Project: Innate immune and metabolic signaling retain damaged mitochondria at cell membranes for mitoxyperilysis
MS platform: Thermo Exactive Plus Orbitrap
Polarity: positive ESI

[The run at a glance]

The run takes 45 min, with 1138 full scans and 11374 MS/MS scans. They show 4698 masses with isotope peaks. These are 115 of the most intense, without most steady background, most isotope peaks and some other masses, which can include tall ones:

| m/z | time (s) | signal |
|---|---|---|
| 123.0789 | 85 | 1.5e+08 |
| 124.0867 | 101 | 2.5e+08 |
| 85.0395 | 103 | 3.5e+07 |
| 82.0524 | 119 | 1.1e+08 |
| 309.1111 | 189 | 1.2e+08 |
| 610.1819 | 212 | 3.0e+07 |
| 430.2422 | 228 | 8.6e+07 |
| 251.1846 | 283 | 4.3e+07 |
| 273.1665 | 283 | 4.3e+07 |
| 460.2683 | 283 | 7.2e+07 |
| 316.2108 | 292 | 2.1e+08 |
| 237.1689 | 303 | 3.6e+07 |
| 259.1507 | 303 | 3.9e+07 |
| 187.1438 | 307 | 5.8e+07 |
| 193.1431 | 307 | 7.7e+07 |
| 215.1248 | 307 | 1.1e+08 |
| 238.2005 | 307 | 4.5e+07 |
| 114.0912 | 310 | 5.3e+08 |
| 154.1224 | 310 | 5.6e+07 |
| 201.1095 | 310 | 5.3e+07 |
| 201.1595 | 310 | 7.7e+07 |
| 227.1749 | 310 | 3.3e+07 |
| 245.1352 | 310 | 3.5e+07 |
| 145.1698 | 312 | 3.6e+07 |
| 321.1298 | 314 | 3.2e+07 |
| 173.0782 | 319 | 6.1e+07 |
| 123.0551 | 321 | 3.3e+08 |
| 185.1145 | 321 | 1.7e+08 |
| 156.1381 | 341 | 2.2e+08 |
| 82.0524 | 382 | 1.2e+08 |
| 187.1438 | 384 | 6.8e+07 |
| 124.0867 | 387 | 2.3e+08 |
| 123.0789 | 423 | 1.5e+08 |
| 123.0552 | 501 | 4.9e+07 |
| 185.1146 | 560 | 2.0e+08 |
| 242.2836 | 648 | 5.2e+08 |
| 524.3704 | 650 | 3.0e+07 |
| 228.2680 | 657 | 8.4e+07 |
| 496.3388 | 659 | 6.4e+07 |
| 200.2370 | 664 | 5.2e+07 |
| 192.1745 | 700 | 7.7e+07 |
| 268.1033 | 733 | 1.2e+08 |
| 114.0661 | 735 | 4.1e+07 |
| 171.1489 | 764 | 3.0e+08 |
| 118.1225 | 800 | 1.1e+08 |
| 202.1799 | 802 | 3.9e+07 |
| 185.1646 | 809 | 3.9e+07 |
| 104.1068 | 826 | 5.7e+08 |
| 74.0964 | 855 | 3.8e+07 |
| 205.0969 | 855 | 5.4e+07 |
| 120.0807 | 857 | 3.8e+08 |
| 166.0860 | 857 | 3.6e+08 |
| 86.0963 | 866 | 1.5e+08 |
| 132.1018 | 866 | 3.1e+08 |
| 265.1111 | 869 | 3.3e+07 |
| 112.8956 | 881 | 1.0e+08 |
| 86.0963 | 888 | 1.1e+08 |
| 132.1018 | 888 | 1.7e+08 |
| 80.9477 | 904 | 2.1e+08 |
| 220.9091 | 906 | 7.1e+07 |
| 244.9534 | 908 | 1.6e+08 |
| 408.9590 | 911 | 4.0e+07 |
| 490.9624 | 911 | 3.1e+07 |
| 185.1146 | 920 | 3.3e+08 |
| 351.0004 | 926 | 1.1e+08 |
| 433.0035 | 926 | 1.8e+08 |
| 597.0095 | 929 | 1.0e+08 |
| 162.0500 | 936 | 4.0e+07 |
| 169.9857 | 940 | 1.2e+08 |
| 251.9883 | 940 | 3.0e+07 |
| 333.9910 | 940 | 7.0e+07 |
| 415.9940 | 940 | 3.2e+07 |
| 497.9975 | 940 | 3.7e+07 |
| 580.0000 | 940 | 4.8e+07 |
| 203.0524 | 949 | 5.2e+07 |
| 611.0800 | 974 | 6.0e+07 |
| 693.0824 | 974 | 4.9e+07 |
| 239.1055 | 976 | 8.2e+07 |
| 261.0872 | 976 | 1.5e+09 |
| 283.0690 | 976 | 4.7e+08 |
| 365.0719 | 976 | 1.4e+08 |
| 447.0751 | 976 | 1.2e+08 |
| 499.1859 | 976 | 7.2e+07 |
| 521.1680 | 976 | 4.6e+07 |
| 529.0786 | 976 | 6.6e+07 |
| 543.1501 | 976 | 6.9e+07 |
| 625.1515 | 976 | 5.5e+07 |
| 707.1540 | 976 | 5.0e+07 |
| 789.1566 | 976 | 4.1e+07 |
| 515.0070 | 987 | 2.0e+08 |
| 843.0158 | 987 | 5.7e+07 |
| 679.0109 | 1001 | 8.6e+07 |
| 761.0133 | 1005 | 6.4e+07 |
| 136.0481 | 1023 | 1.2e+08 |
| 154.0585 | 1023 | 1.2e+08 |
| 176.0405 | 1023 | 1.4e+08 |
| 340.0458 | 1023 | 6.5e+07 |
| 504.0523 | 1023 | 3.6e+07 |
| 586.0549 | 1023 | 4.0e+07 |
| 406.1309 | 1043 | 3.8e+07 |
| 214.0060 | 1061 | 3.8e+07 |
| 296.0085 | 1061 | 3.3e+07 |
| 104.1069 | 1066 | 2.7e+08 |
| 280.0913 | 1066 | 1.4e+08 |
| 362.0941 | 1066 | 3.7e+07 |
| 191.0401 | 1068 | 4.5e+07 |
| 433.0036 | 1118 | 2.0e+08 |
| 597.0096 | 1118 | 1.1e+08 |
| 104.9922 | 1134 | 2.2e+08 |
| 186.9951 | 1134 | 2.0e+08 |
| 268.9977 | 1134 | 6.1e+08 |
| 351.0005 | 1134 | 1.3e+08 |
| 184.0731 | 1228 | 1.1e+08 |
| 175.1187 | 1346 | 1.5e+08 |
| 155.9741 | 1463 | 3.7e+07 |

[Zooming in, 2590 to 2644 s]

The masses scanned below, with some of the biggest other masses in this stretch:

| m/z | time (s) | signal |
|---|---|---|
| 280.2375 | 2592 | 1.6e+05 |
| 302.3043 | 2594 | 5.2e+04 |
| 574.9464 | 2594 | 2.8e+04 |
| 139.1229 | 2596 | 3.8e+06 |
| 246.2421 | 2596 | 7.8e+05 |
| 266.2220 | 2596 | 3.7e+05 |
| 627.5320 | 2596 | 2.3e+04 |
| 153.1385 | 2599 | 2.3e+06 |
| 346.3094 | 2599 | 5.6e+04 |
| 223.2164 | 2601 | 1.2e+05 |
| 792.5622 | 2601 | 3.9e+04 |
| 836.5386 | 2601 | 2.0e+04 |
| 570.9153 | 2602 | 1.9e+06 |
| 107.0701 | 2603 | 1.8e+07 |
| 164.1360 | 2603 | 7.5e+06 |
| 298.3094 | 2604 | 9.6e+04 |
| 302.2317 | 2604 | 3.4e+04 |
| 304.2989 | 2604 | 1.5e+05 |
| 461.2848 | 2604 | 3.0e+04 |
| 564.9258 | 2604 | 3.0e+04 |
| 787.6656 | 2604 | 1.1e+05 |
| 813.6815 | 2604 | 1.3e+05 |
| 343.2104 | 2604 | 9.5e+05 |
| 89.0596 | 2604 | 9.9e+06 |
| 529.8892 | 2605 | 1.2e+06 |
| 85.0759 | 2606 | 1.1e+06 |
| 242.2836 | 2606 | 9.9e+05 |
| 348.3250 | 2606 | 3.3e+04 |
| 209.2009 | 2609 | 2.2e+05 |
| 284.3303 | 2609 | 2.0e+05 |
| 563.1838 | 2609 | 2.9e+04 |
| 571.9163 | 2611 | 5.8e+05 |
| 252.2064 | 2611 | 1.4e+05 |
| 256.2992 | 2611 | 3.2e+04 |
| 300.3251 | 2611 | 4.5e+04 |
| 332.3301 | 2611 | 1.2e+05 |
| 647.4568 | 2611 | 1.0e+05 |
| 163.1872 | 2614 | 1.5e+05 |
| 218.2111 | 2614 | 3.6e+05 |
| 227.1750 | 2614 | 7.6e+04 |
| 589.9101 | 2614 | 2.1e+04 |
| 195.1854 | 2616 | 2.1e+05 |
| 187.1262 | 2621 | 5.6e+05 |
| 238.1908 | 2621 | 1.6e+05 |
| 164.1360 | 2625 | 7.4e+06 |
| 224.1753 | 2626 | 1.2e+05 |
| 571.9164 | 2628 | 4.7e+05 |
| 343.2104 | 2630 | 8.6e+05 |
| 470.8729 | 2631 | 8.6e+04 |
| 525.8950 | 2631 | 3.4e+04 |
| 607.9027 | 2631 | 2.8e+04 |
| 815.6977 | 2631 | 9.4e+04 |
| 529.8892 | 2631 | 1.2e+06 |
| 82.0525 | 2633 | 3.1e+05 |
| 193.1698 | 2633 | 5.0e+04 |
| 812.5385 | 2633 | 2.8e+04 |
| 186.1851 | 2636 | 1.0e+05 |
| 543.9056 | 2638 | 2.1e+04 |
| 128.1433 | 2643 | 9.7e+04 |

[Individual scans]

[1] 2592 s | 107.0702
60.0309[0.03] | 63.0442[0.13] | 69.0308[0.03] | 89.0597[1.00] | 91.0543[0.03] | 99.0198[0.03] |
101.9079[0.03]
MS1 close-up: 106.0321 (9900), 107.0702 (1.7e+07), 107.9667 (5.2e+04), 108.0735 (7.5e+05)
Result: [M+H]+ of C4H10O3, probably Diethylene glycol, OCCOCCO.
Fragment ions:
- 89.0597 C4H9O2+ (loss of H2O)
- 63.0442 C2H7O2+ (loss of C2H4O)
Structure candidates for C4H10O3 [M+H]+, most likely first:
- 70% Diethylene glycol, OCCOCCO
- 30% not listed

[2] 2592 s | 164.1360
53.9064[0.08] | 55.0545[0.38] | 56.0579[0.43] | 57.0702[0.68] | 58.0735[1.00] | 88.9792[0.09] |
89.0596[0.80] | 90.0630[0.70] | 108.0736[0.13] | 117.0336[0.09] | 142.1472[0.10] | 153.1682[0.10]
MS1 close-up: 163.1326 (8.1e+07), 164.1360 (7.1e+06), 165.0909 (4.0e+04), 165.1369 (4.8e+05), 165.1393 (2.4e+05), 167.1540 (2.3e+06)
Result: Neutral losses: C4H8 to 108.0736. No confident formula. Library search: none.

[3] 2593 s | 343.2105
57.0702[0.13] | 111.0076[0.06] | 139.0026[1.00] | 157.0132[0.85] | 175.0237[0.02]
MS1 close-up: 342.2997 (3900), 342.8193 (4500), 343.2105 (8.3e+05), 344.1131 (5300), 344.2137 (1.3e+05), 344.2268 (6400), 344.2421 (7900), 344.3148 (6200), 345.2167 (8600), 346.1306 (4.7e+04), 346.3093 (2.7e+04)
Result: [M+H]+ of C18H30O6; a weak lead is tributyl (Z)-prop-1-ene-1,2,3-tricarboxylate, CCCCOC(=O)C=C(CC(=O)OCCCC)C(=O)OCCCC or something close to it.
Fragment ions:
- 157.0132 C6H5O5+ (loss of C12H26O)
- 111.0076 C5H3O3+
- 57.0702 C4H9+

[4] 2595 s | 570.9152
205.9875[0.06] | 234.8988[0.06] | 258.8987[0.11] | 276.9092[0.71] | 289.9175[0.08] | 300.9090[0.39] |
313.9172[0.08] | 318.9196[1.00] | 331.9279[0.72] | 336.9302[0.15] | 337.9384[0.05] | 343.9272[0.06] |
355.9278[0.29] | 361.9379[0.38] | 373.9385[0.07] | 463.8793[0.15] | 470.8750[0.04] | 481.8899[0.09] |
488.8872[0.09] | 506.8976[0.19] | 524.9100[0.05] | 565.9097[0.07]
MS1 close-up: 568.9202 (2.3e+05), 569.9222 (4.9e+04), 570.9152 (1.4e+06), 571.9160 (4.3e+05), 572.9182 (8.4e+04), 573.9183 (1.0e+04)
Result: Reads as inorganic or metal-containing ion.

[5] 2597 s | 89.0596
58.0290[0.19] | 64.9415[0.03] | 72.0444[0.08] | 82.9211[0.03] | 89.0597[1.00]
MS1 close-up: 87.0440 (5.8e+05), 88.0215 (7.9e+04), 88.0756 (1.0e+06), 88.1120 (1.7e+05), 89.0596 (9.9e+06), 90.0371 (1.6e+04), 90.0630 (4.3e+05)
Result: Best ion formula, uncertain: C4H9O2+.

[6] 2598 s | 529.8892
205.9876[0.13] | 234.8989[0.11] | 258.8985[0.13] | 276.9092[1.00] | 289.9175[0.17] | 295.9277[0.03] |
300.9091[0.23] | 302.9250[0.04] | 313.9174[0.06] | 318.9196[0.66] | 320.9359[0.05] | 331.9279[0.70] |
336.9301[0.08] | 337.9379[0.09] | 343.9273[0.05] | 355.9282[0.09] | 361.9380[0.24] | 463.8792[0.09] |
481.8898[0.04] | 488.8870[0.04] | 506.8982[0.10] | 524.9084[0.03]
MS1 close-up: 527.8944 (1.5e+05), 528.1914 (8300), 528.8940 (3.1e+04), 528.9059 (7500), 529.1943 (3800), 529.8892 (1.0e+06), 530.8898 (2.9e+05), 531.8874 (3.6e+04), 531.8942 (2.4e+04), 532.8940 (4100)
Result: Reads as inorganic or metal-containing ion.

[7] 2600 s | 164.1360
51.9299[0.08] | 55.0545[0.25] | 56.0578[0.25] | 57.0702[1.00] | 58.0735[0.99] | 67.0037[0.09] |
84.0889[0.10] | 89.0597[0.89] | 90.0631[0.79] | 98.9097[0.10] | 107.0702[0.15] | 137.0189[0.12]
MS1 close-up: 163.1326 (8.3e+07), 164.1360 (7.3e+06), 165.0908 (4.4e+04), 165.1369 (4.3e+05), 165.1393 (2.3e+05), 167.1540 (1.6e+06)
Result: No confident formula. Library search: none.

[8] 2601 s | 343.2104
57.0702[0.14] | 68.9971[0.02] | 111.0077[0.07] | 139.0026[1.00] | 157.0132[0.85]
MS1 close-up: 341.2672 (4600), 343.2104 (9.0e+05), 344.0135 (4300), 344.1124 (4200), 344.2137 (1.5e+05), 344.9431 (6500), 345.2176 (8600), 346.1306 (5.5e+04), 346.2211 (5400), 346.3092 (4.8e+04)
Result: [M+H]+ of C18H30O6; a weak lead is tributyl (Z)-prop-1-ene-1,2,3-tricarboxylate, CCCCOC(=O)C=C(CC(=O)OCCCC)C(=O)OCCCC or something close to it. Likely class: Carboxylic acids and derivatives.
Fragment ions:
- 157.0132 C6H5O5+ (loss of C12H26O)
- 111.0077 C5H3O3+
- 57.0702 C4H9+

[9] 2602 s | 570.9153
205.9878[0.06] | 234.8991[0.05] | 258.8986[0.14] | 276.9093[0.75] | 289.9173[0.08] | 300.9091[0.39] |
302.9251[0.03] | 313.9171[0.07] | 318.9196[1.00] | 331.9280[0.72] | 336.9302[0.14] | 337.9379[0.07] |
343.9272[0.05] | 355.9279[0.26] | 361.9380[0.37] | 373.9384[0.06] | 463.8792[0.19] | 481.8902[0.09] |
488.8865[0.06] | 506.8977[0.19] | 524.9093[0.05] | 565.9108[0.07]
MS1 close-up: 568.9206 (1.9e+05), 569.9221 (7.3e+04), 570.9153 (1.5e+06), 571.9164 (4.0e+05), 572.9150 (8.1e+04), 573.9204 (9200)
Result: Reads as inorganic or metal-containing ion.

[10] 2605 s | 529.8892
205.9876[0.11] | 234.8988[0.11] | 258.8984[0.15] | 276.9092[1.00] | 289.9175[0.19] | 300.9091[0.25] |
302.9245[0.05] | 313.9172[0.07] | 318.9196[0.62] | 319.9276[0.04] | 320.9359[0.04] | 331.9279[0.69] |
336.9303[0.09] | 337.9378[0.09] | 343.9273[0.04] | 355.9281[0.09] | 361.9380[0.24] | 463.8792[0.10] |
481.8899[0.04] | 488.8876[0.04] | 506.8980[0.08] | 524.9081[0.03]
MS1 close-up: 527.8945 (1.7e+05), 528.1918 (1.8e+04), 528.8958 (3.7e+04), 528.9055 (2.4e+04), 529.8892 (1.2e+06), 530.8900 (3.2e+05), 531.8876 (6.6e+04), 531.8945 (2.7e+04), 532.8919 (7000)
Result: Reads as inorganic or metal-containing ion.

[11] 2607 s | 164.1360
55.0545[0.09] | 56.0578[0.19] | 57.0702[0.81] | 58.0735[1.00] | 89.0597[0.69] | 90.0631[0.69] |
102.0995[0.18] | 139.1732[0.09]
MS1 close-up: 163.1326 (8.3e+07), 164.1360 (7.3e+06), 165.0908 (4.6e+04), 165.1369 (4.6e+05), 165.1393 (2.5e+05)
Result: No confident formula. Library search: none.

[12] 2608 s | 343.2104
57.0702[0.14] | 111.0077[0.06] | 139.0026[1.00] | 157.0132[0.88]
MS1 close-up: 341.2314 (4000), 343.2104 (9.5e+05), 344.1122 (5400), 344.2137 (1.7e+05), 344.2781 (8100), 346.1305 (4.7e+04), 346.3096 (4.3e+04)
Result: [M+H]+ of C18H30O6; a weak lead is tributyl (Z)-prop-1-ene-1,2,3-tricarboxylate, CCCCOC(=O)C=C(CC(=O)OCCCC)C(=O)OCCCC or something close to it.
Fragment ions:
- 157.0132 C6H5O5+ (loss of C12H26O)
- 111.0077 C5H3O3+
- 57.0702 C4H9+

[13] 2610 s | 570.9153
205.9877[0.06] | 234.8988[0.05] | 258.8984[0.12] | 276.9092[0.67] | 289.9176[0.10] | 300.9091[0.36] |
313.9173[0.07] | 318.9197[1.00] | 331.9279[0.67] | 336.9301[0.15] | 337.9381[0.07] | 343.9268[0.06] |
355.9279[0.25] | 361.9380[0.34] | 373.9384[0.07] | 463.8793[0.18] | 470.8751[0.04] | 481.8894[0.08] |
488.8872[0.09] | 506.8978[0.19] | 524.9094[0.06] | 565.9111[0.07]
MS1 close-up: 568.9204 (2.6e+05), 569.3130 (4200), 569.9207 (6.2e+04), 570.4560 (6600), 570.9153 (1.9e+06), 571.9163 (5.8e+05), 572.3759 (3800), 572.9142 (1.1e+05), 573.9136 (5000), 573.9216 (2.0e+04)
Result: Reads as inorganic or metal-containing ion.

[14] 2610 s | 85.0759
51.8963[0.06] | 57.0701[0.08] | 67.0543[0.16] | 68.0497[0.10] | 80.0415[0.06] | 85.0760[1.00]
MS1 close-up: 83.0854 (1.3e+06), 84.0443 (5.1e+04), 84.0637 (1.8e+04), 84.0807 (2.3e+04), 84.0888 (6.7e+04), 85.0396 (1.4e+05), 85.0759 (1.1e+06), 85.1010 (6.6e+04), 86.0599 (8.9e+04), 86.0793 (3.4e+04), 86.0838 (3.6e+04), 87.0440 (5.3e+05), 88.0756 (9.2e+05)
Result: Best ion formula, uncertain: C4H9N2+.

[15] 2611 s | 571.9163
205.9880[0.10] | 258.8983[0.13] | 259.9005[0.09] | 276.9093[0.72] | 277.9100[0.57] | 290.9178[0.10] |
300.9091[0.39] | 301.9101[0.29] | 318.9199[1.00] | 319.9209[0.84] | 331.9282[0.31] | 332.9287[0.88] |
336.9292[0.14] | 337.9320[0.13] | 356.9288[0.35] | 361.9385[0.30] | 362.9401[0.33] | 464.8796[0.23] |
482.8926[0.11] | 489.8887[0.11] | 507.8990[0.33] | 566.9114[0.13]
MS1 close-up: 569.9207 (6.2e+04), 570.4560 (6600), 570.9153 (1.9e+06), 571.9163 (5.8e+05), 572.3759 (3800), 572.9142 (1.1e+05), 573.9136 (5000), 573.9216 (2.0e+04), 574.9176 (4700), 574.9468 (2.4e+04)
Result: Reads as inorganic or metal-containing ion.

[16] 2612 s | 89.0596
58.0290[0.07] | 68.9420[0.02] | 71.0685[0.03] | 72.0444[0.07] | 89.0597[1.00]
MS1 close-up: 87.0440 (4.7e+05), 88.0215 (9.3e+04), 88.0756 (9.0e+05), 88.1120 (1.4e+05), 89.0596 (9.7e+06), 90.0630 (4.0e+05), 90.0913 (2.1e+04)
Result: Best ion formula, uncertain: C4H9O2+. This ion alone may not settle the call.

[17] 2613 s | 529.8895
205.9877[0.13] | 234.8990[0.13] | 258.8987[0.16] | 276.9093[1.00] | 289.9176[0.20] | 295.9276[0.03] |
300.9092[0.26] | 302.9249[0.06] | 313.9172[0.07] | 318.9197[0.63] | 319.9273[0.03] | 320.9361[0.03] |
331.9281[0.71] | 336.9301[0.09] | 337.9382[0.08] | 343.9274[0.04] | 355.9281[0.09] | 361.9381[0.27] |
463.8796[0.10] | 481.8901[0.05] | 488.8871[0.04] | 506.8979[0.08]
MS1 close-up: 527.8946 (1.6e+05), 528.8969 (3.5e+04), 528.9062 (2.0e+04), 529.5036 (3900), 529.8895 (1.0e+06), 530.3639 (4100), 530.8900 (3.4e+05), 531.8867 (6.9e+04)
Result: Reads as inorganic or metal-containing ion.

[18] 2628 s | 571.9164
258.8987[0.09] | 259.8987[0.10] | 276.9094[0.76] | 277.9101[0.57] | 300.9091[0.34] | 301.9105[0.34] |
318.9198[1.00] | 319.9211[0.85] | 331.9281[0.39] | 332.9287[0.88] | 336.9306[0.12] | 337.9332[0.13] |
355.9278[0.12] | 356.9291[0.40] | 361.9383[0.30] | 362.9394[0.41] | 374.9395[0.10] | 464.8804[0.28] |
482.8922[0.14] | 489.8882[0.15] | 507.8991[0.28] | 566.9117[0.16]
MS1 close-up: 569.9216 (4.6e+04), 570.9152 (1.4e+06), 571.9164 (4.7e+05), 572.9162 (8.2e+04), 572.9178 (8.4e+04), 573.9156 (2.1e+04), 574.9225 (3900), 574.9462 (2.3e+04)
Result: Reads as inorganic or metal-containing ion.

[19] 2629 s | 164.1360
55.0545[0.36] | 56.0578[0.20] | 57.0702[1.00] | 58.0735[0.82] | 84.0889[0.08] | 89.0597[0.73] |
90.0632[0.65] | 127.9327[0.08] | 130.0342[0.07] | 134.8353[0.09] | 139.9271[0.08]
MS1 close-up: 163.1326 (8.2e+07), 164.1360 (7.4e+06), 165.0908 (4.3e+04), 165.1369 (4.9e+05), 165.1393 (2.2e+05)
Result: No confident formula. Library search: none.

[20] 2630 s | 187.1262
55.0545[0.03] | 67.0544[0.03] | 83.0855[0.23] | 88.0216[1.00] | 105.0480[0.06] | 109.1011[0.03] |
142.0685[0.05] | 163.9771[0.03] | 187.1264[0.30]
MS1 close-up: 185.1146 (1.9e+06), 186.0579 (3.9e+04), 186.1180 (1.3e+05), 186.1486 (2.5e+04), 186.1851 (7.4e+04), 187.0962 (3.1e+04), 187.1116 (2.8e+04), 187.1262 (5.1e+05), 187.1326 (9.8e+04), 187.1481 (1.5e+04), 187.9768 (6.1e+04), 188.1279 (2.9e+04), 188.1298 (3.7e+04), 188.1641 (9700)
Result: [M+H]+ of C9H18N2S, probably 3-cyclohexyl-1,1-dimethylthiourea, CN(C)C(=S)NC1CCCCC1.
Fragment ions:
- 187.1264 C9H19N2S+ (precursor)
- 142.0685 C7H12NS+ (loss of C2H7N)
- 105.0480 C3H9N2S+ (loss of C6H10)
- 88.0216 C3H6NS+ (loss of C6H13N)
- 83.0855 C6H11+ from *C1CCCCC1
Structure candidates for C9H18N2S [M+H]+, most likely first:
- 75% 3-cyclohexyl-1,1-dimethylthiourea, CN(C)C(=S)NC1CCCCC1
- 25% not listed

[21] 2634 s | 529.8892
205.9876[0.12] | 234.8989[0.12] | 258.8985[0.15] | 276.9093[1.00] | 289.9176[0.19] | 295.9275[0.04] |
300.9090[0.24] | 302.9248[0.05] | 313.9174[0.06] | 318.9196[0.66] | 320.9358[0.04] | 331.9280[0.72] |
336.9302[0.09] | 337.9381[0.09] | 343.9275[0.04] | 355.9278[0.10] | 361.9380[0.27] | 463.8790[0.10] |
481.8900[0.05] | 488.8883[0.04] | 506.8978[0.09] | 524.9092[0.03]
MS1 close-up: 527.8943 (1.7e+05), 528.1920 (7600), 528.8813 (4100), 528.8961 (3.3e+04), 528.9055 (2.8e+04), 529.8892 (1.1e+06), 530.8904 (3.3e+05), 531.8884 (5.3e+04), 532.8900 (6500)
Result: Reads as inorganic or metal-containing ion.

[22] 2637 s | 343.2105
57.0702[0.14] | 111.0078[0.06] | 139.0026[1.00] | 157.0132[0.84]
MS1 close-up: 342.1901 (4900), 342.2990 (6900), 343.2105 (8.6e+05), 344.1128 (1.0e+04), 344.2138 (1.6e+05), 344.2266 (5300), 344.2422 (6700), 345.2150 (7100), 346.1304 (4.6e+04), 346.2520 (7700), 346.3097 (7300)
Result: [M+H]+ of C18H30O6; a weak lead is tributyl (Z)-prop-1-ene-1,2,3-tricarboxylate, CCCCOC(=O)C=C(CC(=O)OCCCC)C(=O)OCCCC or something close to it. Likely class: Carboxylic acids and derivatives.
Fragment ions:
- 157.0132 C6H5O5+ (loss of C12H26O)
- 111.0078 C5H3O3+
- 57.0702 C4H9+

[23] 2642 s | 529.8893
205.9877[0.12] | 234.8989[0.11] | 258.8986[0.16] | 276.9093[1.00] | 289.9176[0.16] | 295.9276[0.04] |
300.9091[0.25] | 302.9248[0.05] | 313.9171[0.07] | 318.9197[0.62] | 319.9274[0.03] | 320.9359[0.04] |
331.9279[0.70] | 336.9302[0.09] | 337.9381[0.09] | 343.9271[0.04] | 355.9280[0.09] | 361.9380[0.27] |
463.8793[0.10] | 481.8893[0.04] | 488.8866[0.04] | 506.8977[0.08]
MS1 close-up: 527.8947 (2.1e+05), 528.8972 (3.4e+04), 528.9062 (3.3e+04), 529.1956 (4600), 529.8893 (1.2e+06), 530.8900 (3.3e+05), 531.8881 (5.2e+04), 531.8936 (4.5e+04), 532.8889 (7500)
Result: Reads as inorganic or metal-containing ion.

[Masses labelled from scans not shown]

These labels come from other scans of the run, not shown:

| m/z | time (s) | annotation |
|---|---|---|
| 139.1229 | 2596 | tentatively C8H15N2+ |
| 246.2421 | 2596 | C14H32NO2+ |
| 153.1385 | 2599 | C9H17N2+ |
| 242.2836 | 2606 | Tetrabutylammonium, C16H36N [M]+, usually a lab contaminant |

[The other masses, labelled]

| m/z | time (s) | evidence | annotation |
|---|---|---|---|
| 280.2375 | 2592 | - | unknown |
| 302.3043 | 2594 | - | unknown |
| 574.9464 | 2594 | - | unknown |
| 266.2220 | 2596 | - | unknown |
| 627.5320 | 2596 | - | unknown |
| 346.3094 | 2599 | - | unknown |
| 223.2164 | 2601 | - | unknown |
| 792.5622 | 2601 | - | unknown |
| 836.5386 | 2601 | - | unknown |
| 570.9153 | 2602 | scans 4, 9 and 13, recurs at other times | probably an inorganic or metal-containing ion (perhaps background, or a peak's tail) |
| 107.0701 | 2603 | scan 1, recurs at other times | likely Diethylene glycol, C4H10O3 [M+H]+, usually a lab contaminant (perhaps background, or a peak's tail) |
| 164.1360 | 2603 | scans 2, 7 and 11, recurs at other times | unknown (perhaps background, or a peak's tail) |
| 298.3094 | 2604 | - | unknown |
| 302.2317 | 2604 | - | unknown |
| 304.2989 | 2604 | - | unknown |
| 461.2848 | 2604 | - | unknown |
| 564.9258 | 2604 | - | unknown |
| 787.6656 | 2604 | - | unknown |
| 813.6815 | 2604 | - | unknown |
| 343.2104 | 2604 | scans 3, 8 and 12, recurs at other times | tentatively tributyl (Z)-prop-1-ene-1,2,3-tricarboxylate or an isomer, C18H30O6 [M+H]+, usually a lab contaminant (perhaps background, or a peak's tail) |
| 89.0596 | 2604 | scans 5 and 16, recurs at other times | tentatively C4H9O2+ (perhaps background, or a peak's tail) |
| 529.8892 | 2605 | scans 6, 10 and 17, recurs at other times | probably an inorganic or metal-containing ion (perhaps background, or a peak's tail) |
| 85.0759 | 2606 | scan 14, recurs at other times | tentatively C4H9N2+ (perhaps background, or a peak's tail) |
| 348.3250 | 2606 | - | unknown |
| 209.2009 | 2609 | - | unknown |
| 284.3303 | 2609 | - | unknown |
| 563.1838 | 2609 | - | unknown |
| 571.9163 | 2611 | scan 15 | probably an inorganic or metal-containing ion |
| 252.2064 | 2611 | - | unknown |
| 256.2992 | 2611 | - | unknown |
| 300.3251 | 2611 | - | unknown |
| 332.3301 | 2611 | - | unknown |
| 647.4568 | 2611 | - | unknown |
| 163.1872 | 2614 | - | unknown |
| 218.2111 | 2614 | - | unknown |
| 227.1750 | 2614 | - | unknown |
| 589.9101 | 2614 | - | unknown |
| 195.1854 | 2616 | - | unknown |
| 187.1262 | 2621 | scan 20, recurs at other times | likely 3-cyclohexyl-1,1-dimethylthiourea, C9H18N2S [M+H]+ (perhaps background, or a peak's tail) |
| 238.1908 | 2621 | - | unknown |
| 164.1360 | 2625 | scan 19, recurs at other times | unknown (perhaps background, or a peak's tail) |
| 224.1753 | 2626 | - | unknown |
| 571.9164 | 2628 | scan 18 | probably an inorganic or metal-containing ion |
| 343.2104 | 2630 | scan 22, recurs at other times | tentatively tributyl (Z)-prop-1-ene-1,2,3-tricarboxylate or an isomer, C18H30O6 [M+H]+, usually a lab contaminant (perhaps background, or a peak's tail) |
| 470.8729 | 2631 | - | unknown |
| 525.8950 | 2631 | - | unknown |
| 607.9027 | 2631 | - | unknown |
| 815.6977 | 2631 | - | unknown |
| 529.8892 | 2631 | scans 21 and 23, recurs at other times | probably an inorganic or metal-containing ion (perhaps background, or a peak's tail) |
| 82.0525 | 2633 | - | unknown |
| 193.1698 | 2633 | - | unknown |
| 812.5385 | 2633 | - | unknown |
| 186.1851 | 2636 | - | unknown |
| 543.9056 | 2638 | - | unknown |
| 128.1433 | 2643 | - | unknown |